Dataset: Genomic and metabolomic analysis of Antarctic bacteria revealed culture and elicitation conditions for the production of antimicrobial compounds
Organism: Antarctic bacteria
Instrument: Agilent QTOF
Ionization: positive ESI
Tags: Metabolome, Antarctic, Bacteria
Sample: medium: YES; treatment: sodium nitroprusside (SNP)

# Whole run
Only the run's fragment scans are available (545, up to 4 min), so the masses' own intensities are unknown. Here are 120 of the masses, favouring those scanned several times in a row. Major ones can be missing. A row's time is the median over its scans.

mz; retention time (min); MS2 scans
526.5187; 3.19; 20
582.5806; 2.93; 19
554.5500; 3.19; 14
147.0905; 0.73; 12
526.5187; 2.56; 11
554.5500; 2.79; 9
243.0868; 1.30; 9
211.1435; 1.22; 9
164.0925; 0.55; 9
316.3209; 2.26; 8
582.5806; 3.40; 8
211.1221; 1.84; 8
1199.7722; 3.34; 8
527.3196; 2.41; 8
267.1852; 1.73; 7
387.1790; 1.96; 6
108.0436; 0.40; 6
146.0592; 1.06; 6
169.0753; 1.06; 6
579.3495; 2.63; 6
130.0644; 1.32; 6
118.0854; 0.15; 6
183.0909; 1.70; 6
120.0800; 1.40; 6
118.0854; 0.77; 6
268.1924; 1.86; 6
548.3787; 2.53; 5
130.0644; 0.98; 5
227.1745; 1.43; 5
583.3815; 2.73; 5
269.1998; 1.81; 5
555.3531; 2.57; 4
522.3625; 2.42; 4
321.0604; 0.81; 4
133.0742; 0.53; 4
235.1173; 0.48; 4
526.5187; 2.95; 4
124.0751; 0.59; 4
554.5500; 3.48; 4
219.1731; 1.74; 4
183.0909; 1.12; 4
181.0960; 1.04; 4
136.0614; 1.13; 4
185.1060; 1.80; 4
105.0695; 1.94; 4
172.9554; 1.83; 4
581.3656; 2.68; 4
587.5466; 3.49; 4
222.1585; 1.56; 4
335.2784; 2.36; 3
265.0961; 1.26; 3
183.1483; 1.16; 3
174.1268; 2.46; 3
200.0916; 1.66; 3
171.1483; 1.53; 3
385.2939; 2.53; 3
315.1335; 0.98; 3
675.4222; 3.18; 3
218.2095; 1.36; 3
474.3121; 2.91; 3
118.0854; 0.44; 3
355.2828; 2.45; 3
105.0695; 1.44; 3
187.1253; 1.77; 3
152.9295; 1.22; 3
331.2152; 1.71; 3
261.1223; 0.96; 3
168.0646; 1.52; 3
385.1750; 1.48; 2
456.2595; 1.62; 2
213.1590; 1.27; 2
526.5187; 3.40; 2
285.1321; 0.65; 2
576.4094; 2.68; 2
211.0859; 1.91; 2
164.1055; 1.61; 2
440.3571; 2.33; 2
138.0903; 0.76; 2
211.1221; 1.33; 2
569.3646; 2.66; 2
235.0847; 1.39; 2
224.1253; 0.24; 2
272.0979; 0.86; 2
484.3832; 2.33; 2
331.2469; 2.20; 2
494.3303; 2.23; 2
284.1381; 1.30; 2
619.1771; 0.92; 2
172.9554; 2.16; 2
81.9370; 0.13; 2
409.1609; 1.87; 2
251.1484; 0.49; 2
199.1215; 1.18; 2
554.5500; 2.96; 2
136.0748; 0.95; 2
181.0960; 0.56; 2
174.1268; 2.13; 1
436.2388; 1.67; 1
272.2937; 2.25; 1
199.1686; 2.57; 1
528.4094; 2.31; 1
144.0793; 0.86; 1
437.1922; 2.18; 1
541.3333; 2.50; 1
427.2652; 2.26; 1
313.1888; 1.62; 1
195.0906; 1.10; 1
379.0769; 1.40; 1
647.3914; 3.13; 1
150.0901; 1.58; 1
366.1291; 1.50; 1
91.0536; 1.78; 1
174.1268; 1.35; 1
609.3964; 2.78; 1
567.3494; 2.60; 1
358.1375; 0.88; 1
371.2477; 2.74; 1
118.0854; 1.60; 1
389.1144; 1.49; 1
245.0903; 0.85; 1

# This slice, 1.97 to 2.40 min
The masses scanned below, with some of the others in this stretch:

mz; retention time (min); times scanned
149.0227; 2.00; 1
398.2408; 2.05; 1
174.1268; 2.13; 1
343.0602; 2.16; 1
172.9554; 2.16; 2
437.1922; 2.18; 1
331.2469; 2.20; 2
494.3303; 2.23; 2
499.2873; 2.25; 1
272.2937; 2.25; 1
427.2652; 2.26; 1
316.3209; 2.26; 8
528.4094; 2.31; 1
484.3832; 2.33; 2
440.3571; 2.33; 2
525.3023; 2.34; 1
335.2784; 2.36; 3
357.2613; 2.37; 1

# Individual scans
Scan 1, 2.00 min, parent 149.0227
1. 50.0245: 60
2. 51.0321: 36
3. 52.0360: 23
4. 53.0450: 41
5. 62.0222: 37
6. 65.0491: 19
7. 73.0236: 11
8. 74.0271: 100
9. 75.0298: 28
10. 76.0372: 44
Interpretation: Ion formula probably C8H5O3+. A better scan would help confirm this. Much of the strong signal is not assigned to this ion.

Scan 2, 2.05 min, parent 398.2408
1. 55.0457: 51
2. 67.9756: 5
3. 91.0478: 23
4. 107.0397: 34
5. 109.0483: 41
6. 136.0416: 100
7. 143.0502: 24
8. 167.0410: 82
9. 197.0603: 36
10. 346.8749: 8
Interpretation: Ion formula probably C21H33N3NaO3+. This ion alone may not settle the call.

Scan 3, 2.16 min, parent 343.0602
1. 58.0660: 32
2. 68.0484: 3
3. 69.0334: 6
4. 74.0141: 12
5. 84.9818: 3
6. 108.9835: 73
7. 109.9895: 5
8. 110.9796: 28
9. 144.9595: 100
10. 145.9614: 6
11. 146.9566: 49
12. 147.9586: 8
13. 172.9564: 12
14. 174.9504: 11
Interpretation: Ion formula probably C15H17Cl2N2O3+.
Annotated peaks:
58.0660 C3H8N+
69.0334 C4H5O+
144.9595 C6H3Cl2+
172.9564 C7H3Cl2O+

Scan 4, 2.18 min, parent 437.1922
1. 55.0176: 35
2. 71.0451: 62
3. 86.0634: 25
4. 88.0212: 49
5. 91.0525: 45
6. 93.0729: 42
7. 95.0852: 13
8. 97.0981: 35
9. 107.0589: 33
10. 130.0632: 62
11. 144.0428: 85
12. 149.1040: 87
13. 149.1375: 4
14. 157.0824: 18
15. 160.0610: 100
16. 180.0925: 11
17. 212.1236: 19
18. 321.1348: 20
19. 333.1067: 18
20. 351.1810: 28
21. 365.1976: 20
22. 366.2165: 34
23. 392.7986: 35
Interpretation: Ion formula probably C24H30NaO6+. A better scan would help confirm this. Much of the strong signal is not assigned to this ion.

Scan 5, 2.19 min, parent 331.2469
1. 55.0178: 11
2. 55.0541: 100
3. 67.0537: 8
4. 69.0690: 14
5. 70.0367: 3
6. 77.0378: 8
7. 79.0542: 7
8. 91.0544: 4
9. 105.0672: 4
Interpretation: Likely formula C18H34O5 ([M+H]+, ion C18H35O5+).
Annotated peaks:
55.0178 C3H3O+
55.0541 C4H7+
67.0537 C5H7+
69.0690 C5H9+
77.0378 C6H5+
79.0542 C6H7+
91.0544 C7H7+
Possible structures for C18H34O5 [M+H]+ (probability):
9-(9-hydroxynonoxy)-9-oxononanoic acid, O=C(O)CCCCCCCC(=O)OCCCCCCCCCO, p=10%
9-(9-hydroxynonanoyloxy)nonanoic acid, O=C(O)CCCCCCCCOC(=O)CCCCCCCCO, p=6%
10-(8-hydroxyoctoxy)-10-oxodecanoic acid, O=C(O)CCCCCCCCC(=O)OCCCCCCCCO, p=6%
O=C(O)CCCCCCC(=O)OCCCCCCCCCCO (in silico), p=4%
not listed, p=74%

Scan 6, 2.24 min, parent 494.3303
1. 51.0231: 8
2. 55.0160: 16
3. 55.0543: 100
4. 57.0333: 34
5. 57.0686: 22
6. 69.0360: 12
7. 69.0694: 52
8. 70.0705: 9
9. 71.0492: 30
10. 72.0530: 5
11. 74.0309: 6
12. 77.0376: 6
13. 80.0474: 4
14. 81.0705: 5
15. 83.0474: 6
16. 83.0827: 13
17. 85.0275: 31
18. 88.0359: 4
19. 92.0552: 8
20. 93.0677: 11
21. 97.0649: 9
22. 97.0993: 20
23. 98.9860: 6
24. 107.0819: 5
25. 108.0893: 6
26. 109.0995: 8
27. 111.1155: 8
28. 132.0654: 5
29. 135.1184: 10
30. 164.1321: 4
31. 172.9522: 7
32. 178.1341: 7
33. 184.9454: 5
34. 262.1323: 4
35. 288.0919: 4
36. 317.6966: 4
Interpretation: Likely formula C24H44O9 ([M+NH4]+, ion C24H48NO9+).
Annotated peaks:
51.0231 C4H3+
55.0543 C4H7+
57.0333 C3H5O+
57.0686 C4H9+
69.0694 C5H9+
71.0492 C4H7O+
77.0376 C6H5+
81.0705 C6H9+
83.0474 C5H7O+
85.0275 C4H5O2+
97.0649 C6H9O+
97.0993 C7H13+
109.0995 C8H13+
111.1155 C8H15+

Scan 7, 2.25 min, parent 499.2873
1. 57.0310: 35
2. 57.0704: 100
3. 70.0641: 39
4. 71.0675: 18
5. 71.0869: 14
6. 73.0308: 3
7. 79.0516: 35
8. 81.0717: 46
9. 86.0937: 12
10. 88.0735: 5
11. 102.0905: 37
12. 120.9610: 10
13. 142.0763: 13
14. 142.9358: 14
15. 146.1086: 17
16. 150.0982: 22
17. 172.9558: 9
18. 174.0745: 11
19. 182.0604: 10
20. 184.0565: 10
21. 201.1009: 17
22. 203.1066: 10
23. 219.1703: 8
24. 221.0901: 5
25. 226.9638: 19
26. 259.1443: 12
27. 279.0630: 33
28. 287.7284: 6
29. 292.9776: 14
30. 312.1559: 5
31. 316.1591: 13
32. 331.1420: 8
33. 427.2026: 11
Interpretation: Appears at about the same time as scan 6, and together they fit one molecule, C24H44O9, as [M+NH4]+ there and [M+Na]+ here. Without that clue: Low-mass fragments fit 71.0869 C5H11+, 70.0641 C4H8N+, 57.0704 C4H9+. Commonly read as 70.0641 (proline immonium), though other structures fit. Formula: undetermined. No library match.

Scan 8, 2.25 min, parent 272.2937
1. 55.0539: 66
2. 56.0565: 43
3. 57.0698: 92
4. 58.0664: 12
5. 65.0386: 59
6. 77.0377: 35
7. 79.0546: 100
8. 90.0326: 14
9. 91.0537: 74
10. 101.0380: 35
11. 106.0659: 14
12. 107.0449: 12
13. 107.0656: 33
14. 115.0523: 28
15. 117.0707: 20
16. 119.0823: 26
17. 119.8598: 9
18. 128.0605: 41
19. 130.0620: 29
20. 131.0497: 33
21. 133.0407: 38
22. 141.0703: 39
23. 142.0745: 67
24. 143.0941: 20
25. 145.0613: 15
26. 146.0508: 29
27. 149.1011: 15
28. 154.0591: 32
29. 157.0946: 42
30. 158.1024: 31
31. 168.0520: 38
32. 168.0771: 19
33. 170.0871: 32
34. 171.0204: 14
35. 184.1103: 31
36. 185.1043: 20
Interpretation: Ion formula probably C17H38NO+. A better scan would help confirm this. Much of the strong signal is not assigned to this ion.

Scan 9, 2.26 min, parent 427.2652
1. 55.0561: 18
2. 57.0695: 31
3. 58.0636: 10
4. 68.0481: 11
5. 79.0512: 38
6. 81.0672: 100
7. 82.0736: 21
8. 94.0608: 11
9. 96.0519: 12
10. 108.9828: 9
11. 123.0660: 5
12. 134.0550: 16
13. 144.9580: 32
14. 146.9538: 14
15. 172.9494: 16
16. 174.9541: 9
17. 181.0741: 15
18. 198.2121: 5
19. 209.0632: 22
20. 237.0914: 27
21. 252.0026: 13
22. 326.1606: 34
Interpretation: Low-mass fragments fit 58.0636 C3H8N+, 57.0695 C4H9+. Formula: undetermined. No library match.

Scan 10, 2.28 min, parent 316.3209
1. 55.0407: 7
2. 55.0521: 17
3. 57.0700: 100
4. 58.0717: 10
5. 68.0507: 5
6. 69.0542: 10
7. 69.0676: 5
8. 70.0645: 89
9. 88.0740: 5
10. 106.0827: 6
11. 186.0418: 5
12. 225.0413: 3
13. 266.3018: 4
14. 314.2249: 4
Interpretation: The ion is C19H42NO2+. Class: Fatty Acyls. A better scan would help confirm this.
Annotated peaks:
57.0700 C4H9+

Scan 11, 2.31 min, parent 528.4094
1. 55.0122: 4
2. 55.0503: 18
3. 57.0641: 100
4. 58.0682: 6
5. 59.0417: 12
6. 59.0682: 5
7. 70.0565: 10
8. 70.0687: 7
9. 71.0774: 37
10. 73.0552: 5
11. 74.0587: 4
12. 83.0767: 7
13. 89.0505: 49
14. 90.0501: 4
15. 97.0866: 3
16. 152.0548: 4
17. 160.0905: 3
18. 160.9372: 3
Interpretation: Ion formula probably C26H58NO9+. A better scan would help confirm this. Much of the strong signal is not assigned to this ion.

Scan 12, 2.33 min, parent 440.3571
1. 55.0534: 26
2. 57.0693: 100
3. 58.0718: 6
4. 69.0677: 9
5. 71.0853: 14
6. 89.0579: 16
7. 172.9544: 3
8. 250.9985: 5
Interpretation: Likely formula C22H46O7 ([M+NH4]+, ion C22H50NO7+). Class: Organooxygen compounds.
Annotated peaks:
55.0534 C4H7+
57.0693 C4H9+
71.0853 C5H11+
89.0579 C4H9O2+
Possible structures for C22H46O7 [M+NH4]+ (probability):
CCCCCCCCCCOCCOCCOCCOCCOCCOCCO, p=50%
not listed, p=50%

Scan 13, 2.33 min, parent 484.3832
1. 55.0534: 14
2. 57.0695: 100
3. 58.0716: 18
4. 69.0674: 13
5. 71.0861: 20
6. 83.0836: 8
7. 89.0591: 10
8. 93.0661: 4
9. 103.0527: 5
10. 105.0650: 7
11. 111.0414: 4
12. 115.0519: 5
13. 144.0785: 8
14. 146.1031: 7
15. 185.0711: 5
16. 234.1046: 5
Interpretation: Likely formula C24H50O8 ([M+NH4]+, ion C24H54NO8+).
Annotated peaks:
55.0534 C4H7+
57.0695 C4H9+
71.0861 C5H11+
89.0591 C4H9O2+
103.0527 C8H7+
Possible structures for C24H50O8 [M+NH4]+ (probability):
CCCCCCCCCCOCCOCCOCCOCCOCCOCCOCCO, p=50%
CC(C)CCCCCCCOCCOCCOCCOCCOCCOCCOCCO, p=5%
CCCCCCCCOCCOCCOCCOCCOCCOCCOCCOCC, p=4%
not listed, p=41%

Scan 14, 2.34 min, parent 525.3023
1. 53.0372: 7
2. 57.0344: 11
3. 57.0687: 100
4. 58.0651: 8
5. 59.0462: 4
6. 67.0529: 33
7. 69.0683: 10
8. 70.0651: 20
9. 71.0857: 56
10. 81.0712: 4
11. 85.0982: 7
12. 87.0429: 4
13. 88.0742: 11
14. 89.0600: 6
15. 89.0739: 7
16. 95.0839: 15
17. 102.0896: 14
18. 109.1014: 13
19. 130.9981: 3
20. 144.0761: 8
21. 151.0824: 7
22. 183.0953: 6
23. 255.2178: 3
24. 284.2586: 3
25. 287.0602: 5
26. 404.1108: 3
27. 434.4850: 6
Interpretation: Low-mass fragments fit 109.1014 C8H13+, 89.0600 C4H9O2+, 88.0742 C4H10NO+, 71.0857 C5H11+, 70.0651 C4H8N+, 69.0683 C5H9+, 58.0651 C3H8N+, 57.0687 C4H9+, 57.0344 C3H5O+. Commonly read as 70.0651 (proline immonium), though other structures fit. Formula: undetermined. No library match.

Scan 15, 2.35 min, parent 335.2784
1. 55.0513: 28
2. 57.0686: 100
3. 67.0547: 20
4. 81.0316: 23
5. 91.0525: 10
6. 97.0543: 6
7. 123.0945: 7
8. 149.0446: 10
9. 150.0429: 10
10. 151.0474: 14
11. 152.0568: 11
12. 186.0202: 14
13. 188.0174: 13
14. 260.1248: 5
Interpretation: Likely formula C18H38O5 ([M+H]+, ion C18H39O5+). Class: Organooxygen compounds. A better scan would help confirm this.
Annotated peaks:
57.0686 C4H9+
67.0547 C5H7+
81.0316 C5H5O+
91.0525 C7H7+
Possible structures for C18H38O5 [M+H]+ (probability):
2-[2-[2-(2-decoxyethoxy)ethoxy]ethoxy]ethanol, CCCCCCCCCCOCCOCCOCCOCCO, p=42%
2-[2-[2-[2-(3-methylnonoxy)ethoxy]ethoxy]ethoxy]ethanol, CCCCCCC(C)CCOCCOCCOCCOCCO, p=5%
not listed, p=53%

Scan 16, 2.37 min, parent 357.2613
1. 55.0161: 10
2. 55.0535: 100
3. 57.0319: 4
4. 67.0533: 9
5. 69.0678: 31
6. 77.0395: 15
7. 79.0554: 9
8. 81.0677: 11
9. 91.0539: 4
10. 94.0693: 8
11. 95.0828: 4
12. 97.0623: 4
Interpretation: Elutes with scan 15, and the two masses fit one molecule, C18H38O5, as [M+H]+ there and [M+Na]+ here. Going by this scan only: Likely formula C20H36O5 ([M+H]+, ion C20H37O5+).
Annotated peaks:
55.0161 C3H3O+
55.0535 C4H7+
57.0319 C3H5O+
67.0533 C5H7+
77.0395 C6H5+
79.0554 C6H7+

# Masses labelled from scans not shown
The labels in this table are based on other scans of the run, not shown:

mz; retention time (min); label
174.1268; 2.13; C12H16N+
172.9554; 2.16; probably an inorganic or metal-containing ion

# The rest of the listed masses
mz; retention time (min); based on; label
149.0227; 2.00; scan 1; tentatively C8H5O3+ (the spectrum may be mixed)
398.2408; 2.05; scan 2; tentatively C21H33N3NaO3+
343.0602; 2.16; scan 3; tentatively C15H17Cl2N2O3+
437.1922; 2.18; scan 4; tentatively C24H30NaO6+ (the spectrum may be mixed)
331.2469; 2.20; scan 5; probably C18H34O5 [M+H]+
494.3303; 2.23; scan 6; probably C24H44O9 [M+NH4]+
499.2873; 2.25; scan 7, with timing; probably [M+Na]+ of the molecule that gives 494.3303 (C24H44O9)
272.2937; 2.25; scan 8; tentatively C17H38NO+ (the spectrum may be mixed)
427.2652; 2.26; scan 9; unknown
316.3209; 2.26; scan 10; probably C19H42NO2+
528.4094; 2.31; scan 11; tentatively C26H58NO9+ (the spectrum may be mixed)
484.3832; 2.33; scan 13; probably C24H50O8 [M+NH4]+
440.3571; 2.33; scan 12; probably C22H46O7 [M+NH4]+
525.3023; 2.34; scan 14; unknown
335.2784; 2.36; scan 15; probably C18H38O5 [M+H]+
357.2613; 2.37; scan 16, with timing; probably C20H36O5 [M+H]+, though it may just be [M+Na]+ of the molecule that gives 335.2784 (C18H38O5)

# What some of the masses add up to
- At 2.23 min, 2 masses probably come from one molecule, C24H44O9: 494.3303 [M+NH4]+ and 499.2873 [M+Na]+.